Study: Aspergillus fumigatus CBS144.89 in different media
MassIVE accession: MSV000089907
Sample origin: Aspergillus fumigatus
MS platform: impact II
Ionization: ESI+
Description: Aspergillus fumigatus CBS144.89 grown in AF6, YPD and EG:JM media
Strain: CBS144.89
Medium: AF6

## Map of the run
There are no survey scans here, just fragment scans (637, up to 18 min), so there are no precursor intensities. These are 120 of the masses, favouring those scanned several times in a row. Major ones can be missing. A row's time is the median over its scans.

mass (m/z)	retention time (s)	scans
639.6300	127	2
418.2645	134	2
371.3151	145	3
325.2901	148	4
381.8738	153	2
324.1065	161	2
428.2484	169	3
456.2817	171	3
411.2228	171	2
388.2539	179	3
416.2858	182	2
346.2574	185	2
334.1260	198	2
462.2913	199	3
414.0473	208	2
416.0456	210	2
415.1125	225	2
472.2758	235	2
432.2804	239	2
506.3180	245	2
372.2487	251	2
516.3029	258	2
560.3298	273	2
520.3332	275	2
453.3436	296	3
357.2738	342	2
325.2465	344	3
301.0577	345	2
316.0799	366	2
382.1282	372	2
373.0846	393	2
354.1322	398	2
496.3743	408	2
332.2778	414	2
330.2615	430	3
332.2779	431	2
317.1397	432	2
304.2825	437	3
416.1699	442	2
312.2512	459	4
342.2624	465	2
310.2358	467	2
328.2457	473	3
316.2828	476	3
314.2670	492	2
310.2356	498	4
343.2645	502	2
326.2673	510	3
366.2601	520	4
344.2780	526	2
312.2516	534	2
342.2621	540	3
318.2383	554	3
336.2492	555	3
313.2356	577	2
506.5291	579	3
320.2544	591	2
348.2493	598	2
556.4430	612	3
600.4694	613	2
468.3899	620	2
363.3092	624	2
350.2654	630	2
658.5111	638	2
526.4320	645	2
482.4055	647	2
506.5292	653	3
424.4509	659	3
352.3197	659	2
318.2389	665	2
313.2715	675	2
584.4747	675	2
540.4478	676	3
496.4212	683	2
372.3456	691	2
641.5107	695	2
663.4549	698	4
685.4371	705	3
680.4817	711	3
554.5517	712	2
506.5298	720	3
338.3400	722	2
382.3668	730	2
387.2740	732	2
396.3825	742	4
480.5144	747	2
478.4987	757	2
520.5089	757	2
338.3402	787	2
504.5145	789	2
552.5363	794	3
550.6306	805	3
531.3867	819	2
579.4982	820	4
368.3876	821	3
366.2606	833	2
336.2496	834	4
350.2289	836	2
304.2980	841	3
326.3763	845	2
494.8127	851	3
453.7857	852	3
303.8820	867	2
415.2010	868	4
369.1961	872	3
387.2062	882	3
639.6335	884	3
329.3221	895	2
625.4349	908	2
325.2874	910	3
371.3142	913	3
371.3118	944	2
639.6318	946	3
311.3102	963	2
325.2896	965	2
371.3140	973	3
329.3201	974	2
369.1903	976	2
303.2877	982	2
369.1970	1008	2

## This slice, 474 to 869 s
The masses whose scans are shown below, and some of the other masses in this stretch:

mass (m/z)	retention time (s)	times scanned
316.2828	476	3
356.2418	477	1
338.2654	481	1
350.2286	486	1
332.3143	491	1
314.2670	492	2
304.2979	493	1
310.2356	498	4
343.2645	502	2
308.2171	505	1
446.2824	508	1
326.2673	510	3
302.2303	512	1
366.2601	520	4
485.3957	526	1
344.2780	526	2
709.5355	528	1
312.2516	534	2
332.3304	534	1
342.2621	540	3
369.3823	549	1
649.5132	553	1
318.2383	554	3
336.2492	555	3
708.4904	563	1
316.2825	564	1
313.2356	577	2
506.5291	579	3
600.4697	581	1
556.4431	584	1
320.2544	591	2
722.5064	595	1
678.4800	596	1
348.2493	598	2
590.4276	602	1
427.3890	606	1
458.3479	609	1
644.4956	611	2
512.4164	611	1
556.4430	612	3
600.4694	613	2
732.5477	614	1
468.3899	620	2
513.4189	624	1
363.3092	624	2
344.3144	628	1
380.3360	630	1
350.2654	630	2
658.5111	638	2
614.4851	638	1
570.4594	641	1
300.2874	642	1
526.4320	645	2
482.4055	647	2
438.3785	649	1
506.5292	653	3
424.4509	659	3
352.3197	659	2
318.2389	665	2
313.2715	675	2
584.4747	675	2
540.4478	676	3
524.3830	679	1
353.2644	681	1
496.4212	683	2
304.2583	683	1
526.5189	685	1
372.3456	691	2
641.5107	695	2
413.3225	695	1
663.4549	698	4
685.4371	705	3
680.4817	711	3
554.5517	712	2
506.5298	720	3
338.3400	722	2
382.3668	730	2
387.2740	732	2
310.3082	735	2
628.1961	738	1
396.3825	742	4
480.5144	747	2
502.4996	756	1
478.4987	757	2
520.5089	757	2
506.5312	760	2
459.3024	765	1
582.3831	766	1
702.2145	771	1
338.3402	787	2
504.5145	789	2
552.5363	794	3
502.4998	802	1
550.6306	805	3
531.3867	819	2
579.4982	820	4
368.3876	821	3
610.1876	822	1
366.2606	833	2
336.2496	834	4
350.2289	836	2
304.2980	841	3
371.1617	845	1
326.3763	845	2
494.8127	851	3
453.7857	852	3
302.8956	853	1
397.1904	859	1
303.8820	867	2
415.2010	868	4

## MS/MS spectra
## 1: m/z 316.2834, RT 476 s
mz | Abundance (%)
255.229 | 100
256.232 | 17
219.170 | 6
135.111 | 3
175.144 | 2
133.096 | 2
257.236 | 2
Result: Tentative composition C18H38NO3+. Much of the strong signal is not assigned to this ion.

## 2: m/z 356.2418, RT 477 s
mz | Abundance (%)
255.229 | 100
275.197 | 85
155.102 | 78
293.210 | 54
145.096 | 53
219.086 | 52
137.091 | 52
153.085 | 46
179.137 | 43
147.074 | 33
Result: Tentative composition C19H34NO5+. Much of the strong signal is not assigned to this ion.

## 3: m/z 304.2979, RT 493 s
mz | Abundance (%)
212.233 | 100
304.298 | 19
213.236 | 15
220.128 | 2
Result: Tentative composition C21H38N+. This scan alone may not settle the call. Much of the strong signal is not assigned to this ion.

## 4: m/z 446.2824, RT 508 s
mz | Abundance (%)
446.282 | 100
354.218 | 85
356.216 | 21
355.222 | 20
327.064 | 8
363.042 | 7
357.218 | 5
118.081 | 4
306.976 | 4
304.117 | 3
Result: Tentative composition C27H41ClNO2+.

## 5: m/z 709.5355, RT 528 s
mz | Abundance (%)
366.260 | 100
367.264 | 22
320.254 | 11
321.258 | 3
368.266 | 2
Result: Tentative composition C38H74N2NaO8+.

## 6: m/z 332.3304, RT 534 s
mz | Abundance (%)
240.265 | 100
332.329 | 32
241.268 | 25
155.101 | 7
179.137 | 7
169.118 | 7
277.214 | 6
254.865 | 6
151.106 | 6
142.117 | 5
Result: Tentative composition C23H42N+. Much of the strong signal is not assigned to this ion.

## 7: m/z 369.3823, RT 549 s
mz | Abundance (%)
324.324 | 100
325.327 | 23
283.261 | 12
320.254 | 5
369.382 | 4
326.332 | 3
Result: Ion formula C23H49N2O+; adduct and structure open.

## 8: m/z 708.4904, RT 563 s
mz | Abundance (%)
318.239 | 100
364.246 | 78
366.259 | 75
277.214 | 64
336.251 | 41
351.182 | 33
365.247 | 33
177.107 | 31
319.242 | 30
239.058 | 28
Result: Tentative composition C36H70NO12+. This spectrum alone may not be enough to confirm it.

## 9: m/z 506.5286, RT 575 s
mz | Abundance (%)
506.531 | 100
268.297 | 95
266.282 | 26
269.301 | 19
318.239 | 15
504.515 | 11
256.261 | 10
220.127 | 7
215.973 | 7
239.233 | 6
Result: Tentative composition C34H68NO+.

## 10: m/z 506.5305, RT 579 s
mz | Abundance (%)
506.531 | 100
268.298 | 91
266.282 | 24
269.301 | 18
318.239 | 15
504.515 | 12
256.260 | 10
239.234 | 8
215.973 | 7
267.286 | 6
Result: Tentative composition C34H68NO+.

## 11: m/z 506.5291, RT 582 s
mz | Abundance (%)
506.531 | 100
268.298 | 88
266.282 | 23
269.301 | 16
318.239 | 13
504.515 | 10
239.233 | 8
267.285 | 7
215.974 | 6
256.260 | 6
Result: Tentative composition C34H68NO+.

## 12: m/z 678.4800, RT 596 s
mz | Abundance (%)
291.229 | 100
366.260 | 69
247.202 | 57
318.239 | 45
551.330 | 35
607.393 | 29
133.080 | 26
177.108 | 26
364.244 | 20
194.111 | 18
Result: Tentative composition C35H68NO11+.

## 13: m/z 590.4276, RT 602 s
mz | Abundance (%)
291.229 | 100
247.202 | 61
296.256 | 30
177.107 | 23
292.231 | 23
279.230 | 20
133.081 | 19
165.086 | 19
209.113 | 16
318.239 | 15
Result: Ion formula C31H60NO9+; adduct and structure open. This scan alone may not settle the call.

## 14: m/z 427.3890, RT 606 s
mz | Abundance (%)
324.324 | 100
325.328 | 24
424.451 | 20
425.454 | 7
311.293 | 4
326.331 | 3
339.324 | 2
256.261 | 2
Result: Ion formula C25H51N2O3+; adduct and structure open.

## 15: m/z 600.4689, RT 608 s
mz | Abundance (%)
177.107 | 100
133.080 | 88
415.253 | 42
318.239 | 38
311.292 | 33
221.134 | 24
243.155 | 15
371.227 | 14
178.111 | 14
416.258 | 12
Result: Tentative composition C30H66NO10+. Much of the strong signal is not assigned to this ion.

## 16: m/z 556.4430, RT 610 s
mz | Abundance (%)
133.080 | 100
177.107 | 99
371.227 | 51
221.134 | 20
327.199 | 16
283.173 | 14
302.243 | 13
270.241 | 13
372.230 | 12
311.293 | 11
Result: Tentative composition C28H62NO9+. This scan alone may not settle the call. Much of the strong signal is not assigned to this ion.

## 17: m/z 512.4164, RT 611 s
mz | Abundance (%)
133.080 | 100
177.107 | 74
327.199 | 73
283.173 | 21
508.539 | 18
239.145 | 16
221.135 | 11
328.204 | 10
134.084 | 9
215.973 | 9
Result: Tentative composition C26H58NO8+. This scan alone may not settle the call. Much of the strong signal is not assigned to this ion.

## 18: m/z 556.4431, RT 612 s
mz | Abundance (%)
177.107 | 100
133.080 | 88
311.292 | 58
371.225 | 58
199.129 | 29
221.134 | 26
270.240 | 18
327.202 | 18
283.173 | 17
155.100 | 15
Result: Tentative composition C28H62NO9+. Much of the strong signal is not assigned to this ion.

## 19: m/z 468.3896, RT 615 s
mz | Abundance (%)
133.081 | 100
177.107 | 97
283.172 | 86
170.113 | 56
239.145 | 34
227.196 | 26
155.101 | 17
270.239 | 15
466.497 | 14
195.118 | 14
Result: Tentative composition C24H54NO7+. This scan alone may not settle the call. Much of the strong signal is not assigned to this ion.

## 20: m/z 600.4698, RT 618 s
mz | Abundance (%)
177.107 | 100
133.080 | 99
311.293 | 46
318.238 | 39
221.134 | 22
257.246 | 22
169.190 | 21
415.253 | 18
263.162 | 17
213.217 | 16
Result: Tentative composition C30H66NO10+. Much of the strong signal is not assigned to this ion.

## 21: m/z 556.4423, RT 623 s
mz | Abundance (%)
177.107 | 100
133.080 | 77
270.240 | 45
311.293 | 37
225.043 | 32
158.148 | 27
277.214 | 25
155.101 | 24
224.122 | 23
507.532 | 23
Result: Tentative composition C28H62NO9+. This scan alone may not settle the call. Much of the strong signal is not assigned to this ion.

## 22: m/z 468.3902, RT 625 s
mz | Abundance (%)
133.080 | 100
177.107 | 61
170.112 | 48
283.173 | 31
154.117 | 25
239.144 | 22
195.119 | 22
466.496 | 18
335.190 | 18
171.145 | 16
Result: Tentative composition C24H54NO7+. This scan alone may not settle the call. Much of the strong signal is not assigned to this ion.

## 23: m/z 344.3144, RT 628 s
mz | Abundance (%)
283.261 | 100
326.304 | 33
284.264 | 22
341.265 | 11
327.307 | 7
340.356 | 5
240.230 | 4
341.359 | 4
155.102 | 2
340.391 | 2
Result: Ion formula C20H42NO3+; adduct and structure open.

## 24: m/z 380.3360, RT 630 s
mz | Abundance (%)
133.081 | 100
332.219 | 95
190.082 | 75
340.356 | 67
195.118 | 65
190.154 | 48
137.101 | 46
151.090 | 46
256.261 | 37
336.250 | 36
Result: Tentative composition C20H46NO5+. Much of the strong signal is not assigned to this ion.

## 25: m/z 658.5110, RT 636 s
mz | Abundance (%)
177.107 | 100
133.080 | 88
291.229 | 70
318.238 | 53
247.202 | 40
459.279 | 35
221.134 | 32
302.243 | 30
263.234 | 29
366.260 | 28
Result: Tentative composition C33H72NO11+. This spectrum alone may not be enough to confirm it. Much of the strong signal is not assigned to this ion.

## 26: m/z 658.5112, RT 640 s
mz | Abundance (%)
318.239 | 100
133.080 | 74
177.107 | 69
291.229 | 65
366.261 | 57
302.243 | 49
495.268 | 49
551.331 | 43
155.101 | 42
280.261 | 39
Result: Tentative composition C33H72NO11+. This spectrum alone may not be enough to confirm it. Much of the strong signal is not assigned to this ion.

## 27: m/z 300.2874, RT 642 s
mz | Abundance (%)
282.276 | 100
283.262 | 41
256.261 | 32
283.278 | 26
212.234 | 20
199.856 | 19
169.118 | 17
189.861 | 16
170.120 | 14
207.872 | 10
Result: Tentative composition C18H38NO2+. Much of the strong signal is not assigned to this ion.

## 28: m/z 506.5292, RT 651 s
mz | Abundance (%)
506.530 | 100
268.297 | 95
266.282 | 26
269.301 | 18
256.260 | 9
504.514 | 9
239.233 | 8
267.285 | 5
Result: Tentative composition C34H68NO+.

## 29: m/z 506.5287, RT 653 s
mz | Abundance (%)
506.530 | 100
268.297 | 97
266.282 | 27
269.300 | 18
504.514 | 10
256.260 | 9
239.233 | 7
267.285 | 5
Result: Tentative composition C34H68NO+.

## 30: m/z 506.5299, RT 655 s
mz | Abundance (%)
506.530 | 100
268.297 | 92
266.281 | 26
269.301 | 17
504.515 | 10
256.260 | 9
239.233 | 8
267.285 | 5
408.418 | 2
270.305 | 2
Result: Tentative composition C34H68NO+. Much of the strong signal is not assigned to this ion.

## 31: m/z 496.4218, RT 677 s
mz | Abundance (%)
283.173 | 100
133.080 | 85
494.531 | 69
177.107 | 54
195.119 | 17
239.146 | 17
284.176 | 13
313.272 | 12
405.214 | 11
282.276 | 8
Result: Tentative composition C26H58NO7+. Much of the strong signal is not assigned to this ion.

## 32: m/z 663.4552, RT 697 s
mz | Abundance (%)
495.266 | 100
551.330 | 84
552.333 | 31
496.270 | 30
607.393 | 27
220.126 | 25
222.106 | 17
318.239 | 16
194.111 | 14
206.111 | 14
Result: [M+H]+ of C42H63O4P, probably Tris(2,4-di-tert-butylphenyl)phosphate, CC(C)(C)c1ccc(OP(=O)(Oc2ccc(C(C)(C)C)cc2C(C)(C)C)Oc2ccc(C(C)(C)C)cc2C(C)(C)C)c(C(C)(C)C)c1. Likely class: Organic phosphoric acids and derivatives.
Fragment ions: m/z 495.266 C30H40O4P+ (loss of C12H24) | m/z 551.330 C34H48O4P+ (loss of C8H16) | m/z 607.393 C38H56O4P+ (loss of C4H8)
Structure candidates for C42H63O4P [M+H]+, most likely first: Tris(2,4-di-tert-butylphenyl)phosphate, CC(C)(C)c1ccc(OP(=O)(Oc2ccc(C(C)(C)C)cc2C(C)(C)C)Oc2ccc(C(C)(C)C)cc2C(C)(C)C)c(C(C)(C)C)c1, p=80% | other, p=20%

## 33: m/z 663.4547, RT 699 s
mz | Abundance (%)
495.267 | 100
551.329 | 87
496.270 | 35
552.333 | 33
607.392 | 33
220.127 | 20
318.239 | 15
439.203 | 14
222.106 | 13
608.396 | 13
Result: [M+H]+ of C42H63O4P, probably Tris(2,4-di-tert-butylphenyl)phosphate, CC(C)(C)c1ccc(OP(=O)(Oc2ccc(C(C)(C)C)cc2C(C)(C)C)Oc2ccc(C(C)(C)C)cc2C(C)(C)C)c(C(C)(C)C)c1. Likely class: Organic phosphoric acids and derivatives.
Fragment ions: m/z 439.203 C26H32O4P+ | m/z 495.267 C30H40O4P+ (loss of C12H24) | m/z 551.329 C34H48O4P+ (loss of C8H16) | m/z 607.392 C38H56O4P+ (loss of C4H8)
Structure candidates for C42H63O4P [M+H]+, most likely first: Tris(2,4-di-tert-butylphenyl)phosphate, CC(C)(C)c1ccc(OP(=O)(Oc2ccc(C(C)(C)C)cc2C(C)(C)C)Oc2ccc(C(C)(C)C)cc2C(C)(C)C)c(C(C)(C)C)c1, p=81% | other, p=19%

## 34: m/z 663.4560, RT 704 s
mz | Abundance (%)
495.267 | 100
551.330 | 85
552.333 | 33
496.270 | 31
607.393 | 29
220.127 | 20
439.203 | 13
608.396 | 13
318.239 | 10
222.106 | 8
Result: [M+H]+ of C42H63O4P, probably Tris(2,4-di-tert-butylphenyl)phosphate, CC(C)(C)c1ccc(OP(=O)(Oc2ccc(C(C)(C)C)cc2C(C)(C)C)Oc2ccc(C(C)(C)C)cc2C(C)(C)C)c(C(C)(C)C)c1. Likely class: Organic phosphoric acids and derivatives.
Fragment ions: m/z 439.203 C26H32O4P+ | m/z 495.267 C30H40O4P+ (loss of C12H24) | m/z 551.330 C34H48O4P+ (loss of C8H16) | m/z 607.393 C38H56O4P+ (loss of C4H8)
Structure candidates for C42H63O4P [M+H]+, most likely first: Tris(2,4-di-tert-butylphenyl)phosphate, CC(C)(C)c1ccc(OP(=O)(Oc2ccc(C(C)(C)C)cc2C(C)(C)C)Oc2ccc(C(C)(C)C)cc2C(C)(C)C)c(C(C)(C)C)c1, p=81% | other, p=19%

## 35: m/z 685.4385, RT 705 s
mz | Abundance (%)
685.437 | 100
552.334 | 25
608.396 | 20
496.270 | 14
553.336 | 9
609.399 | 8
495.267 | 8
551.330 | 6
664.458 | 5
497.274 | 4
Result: [M+Na]+ of C42H63O4P, probably Tris(2,4-di-tert-butylphenyl)phosphate, CC(C)(C)c1ccc(OP(=O)(Oc2ccc(C(C)(C)C)cc2C(C)(C)C)Oc2ccc(C(C)(C)C)cc2C(C)(C)C)c(C(C)(C)C)c1. Another ion of the same compound would help confirm this.
Fragment ions: m/z 495.267 C30H40O4P+ (loss of C12H23Na) | m/z 496.270 C28H42NaO4P+• | m/z 551.330 C34H48O4P+ (loss of C8H15Na) | m/z 552.334 C32H50NaO4P+• | m/z 608.396 C36H58NaO4P+•

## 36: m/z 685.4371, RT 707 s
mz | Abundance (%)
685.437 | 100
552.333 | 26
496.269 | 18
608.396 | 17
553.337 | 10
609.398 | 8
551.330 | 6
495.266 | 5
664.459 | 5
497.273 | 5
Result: Ion C42H63NaO4P+, likely [M+Na]+ of C42H63O4P; structure open.
Fragment ions: m/z 495.266 C30H40O4P+ (loss of C12H23Na) | m/z 551.330 C34H48O4P+ (loss of C8H15Na) | m/z 552.333 C32H50NaO4P+• | m/z 608.396 C36H58NaO4P+•

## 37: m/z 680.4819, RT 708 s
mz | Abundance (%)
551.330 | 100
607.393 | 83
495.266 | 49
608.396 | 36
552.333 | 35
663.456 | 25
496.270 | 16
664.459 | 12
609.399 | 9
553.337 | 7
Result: [M+NH4]+ of C42H63O4P, probably Tris(2,4-di-tert-butylphenyl)phosphate, CC(C)(C)c1ccc(OP(=O)(Oc2ccc(C(C)(C)C)cc2C(C)(C)C)Oc2ccc(C(C)(C)C)cc2C(C)(C)C)c(C(C)(C)C)c1. Likely class: Organic phosphoric acids and derivatives.
Fragment ions: m/z 495.266 C30H40O4P+ (loss of C12H27N) | m/z 551.330 C34H48O4P+ (loss of C8H19N) | m/z 607.393 C38H56O4P+ (loss of C4H11N)
Structure candidates for C42H63O4P [M+NH4]+, most likely first: Tris(2,4-di-tert-butylphenyl)phosphate, CC(C)(C)c1ccc(OP(=O)(Oc2ccc(C(C)(C)C)cc2C(C)(C)C)Oc2ccc(C(C)(C)C)cc2C(C)(C)C)c(C(C)(C)C)c1, p=80% | other, p=20%

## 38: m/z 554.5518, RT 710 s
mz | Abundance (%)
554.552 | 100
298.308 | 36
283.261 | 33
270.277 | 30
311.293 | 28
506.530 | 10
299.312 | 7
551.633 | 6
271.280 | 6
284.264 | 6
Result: Ion formula C35H72NO3+; adduct and structure open.

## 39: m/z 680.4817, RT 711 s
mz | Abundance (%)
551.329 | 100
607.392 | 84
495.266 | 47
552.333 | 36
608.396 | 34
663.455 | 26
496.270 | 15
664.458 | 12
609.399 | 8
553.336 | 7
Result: [M+NH4]+ of C42H63O4P, probably Tris(2,4-di-tert-butylphenyl)phosphate, CC(C)(C)c1ccc(OP(=O)(Oc2ccc(C(C)(C)C)cc2C(C)(C)C)Oc2ccc(C(C)(C)C)cc2C(C)(C)C)c(C(C)(C)C)c1. Likely class: Organic phosphoric acids and derivatives.
Fragment ions: m/z 495.266 C30H40O4P+ (loss of C12H27N) | m/z 551.329 C34H48O4P+ (loss of C8H19N) | m/z 607.392 C38H56O4P+ (loss of C4H11N) | m/z 663.455 C42H64O4P+ (loss of NH3)
Structure candidates for C42H63O4P [M+NH4]+, most likely first: Tris(2,4-di-tert-butylphenyl)phosphate, CC(C)(C)c1ccc(OP(=O)(Oc2ccc(C(C)(C)C)cc2C(C)(C)C)Oc2ccc(C(C)(C)C)cc2C(C)(C)C)c(C(C)(C)C)c1, p=80% | other, p=20%

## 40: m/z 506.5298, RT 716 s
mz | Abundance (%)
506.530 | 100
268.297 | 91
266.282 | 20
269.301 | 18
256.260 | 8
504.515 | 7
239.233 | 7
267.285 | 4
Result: Tentative composition C34H68NO+.

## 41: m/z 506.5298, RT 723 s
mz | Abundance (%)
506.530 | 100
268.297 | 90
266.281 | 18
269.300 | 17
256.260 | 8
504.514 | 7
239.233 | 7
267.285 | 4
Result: Tentative composition C34H68NO+. Much of the strong signal is not assigned to this ion.

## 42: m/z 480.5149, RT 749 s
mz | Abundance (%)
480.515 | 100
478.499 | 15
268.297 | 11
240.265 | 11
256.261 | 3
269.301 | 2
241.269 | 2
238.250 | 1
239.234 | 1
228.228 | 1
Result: Tentative composition C32H66NO+.

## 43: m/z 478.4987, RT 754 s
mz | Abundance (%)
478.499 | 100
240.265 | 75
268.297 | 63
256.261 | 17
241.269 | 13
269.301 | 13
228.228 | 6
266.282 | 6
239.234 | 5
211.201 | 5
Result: Tentative composition C32H64NO+.

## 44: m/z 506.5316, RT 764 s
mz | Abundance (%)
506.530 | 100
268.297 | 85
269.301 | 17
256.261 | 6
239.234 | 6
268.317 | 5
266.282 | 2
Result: Tentative composition C34H68NO+.

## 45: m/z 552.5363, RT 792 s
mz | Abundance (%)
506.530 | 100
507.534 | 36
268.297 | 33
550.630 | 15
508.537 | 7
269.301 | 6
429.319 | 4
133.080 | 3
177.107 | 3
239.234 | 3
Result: Ion C35H70NO3+, likely [M+H]+ of C35H69NO3; structure open.
Fragment ions: m/z 506.530 C34H68NO+ (loss of CH2O2)

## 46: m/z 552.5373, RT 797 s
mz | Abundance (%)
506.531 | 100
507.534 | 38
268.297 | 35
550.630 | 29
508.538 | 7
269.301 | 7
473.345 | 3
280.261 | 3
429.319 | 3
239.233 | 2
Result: Ion C35H70NO3+, likely [M+H]+ of C35H69NO3; structure open.

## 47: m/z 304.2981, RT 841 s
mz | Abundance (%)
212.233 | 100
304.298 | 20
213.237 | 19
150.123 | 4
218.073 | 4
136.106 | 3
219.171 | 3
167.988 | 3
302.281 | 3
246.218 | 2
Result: Tentative composition C21H38N+. This scan alone may not settle the call. Much of the strong signal is not assigned to this ion.

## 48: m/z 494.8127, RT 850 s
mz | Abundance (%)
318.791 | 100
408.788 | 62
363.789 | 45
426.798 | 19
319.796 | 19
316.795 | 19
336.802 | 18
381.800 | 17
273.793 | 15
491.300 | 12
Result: Reads as inorganic or metal-containing ion.

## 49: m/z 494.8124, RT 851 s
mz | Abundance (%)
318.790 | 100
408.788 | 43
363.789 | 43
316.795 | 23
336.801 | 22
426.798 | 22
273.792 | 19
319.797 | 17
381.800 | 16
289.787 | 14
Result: Reads as inorganic or metal-containing ion.

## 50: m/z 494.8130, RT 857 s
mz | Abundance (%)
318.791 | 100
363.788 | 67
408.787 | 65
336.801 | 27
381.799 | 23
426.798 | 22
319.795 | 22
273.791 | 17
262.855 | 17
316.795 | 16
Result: Reads as inorganic or metal-containing ion.

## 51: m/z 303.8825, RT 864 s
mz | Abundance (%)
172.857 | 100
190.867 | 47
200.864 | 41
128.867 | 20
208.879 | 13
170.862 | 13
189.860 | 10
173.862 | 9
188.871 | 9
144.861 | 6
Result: Reads as inorganic or metal-containing ion.

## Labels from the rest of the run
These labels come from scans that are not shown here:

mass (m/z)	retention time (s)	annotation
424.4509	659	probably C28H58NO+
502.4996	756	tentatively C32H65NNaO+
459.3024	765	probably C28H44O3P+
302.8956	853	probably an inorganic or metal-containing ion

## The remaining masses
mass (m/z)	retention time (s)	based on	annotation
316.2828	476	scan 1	tentatively C18H38NO3+ (the spectrum may be mixed)
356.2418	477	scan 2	tentatively C19H34NO5+ (the spectrum may be mixed)
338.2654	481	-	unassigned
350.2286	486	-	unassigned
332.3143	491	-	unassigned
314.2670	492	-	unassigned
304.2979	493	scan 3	tentatively C21H38N+ (the spectrum may be mixed)
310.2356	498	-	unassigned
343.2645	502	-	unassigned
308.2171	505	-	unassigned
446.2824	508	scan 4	tentatively C27H41ClNO2+
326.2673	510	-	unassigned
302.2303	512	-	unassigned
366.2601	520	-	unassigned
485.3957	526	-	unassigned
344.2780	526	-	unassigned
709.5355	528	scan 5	tentatively C38H74N2NaO8+
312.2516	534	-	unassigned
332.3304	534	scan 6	tentatively C23H42N+ (the spectrum may be mixed)
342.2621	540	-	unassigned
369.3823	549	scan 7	probably C23H49N2O+
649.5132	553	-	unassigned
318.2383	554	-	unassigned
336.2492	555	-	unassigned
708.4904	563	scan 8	tentatively C36H70NO12+
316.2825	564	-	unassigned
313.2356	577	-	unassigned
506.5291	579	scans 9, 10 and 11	tentatively C34H68NO+
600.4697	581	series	likely a PEG-type polymer or detergent, in a series with steps of C2H4O
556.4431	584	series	likely a PEG-type polymer or detergent, in a series with steps of C2H4O
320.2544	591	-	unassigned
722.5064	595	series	likely a PEG-type polymer or detergent, in a series with steps of C2H4O
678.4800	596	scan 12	tentatively C35H68NO11+, in a PEG-type series, so probably a contaminant
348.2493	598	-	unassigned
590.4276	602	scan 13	probably C31H60NO9+, in a PEG-type series, so probably a contaminant
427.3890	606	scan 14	probably C25H51N2O3+
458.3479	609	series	likely a PEG-type polymer or detergent, in a series with steps of C2H4O
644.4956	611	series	likely a PEG-type polymer or detergent, in a series with steps of C2H4O
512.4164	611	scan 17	tentatively C26H58NO8+ (the spectrum may be mixed), in a PEG-type series, so probably a contaminant
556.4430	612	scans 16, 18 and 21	tentatively C28H62NO9+ (the spectrum may be mixed), in a PEG-type series, so probably a contaminant
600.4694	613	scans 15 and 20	tentatively C30H66NO10+ (the spectrum may be mixed), in a PEG-type series, so probably a contaminant
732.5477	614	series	likely a PEG-type polymer or detergent, in a series with steps of C2H4O
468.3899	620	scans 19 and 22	tentatively C24H54NO7+ (the spectrum may be mixed), in a PEG-type series, so probably a contaminant
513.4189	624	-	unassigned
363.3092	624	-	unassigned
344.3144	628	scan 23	probably C20H42NO3+
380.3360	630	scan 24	tentatively C20H46NO5+ (the spectrum may be mixed), in a PEG-type series, so probably a contaminant
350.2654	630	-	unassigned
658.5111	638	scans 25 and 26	tentatively C33H72NO11+ (the spectrum may be mixed), in a PEG-type series, so probably a contaminant
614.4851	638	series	likely a PEG-type polymer or detergent, in a series with steps of C2H4O
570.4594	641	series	likely a PEG-type polymer or detergent, in a series with steps of C2H4O
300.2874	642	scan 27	tentatively C18H38NO2+ (the spectrum may be mixed)
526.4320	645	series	likely a PEG-type polymer or detergent, in a series with steps of C2H4O
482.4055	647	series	likely a PEG-type polymer or detergent, in a series with steps of C2H4O
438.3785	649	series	likely a PEG-type polymer or detergent, in a series with steps of C2H4O
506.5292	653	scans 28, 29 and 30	tentatively C34H68NO+
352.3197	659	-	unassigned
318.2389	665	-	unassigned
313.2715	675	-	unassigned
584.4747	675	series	likely a PEG-type polymer or detergent, in a series with steps of C2H4O
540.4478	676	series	likely a PEG-type polymer or detergent, in a series with steps of C2H4O
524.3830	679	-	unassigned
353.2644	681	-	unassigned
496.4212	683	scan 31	tentatively C26H58NO7+ (the spectrum may be mixed), in a PEG-type series, so probably a contaminant
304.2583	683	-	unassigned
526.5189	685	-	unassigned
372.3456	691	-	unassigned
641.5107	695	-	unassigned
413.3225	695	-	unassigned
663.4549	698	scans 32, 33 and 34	likely Tris(2,4-di-tert-butylphenyl)phosphate, C42H63O4P [M+H]+, usually a lab contaminant
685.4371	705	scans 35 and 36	likely Tris(2,4-di-tert-butylphenyl)phosphate, C42H63O4P [M+Na]+, usually a lab contaminant
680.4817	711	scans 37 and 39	likely Tris(2,4-di-tert-butylphenyl)phosphate, C42H63O4P [M+NH4]+, usually a lab contaminant
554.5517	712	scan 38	probably C35H72NO3+
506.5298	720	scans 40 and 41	tentatively C34H68NO+
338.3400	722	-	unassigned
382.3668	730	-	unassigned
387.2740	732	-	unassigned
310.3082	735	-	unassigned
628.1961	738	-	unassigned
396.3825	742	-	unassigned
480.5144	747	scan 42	tentatively C32H66NO+
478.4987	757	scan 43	tentatively C32H64NO+
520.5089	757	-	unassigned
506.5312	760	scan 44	tentatively C34H68NO+
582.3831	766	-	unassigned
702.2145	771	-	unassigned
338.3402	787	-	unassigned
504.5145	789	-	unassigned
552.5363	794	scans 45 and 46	probably C35H69NO3 [M+H]+
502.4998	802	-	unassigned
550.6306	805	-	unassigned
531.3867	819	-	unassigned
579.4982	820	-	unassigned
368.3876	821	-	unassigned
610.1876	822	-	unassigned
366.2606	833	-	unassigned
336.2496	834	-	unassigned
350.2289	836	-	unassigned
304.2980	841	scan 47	tentatively C21H38N+ (the spectrum may be mixed)
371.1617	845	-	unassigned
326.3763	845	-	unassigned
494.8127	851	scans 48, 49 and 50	probably an inorganic or metal-containing ion
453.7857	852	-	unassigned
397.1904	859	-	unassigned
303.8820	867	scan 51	probably an inorganic or metal-containing ion
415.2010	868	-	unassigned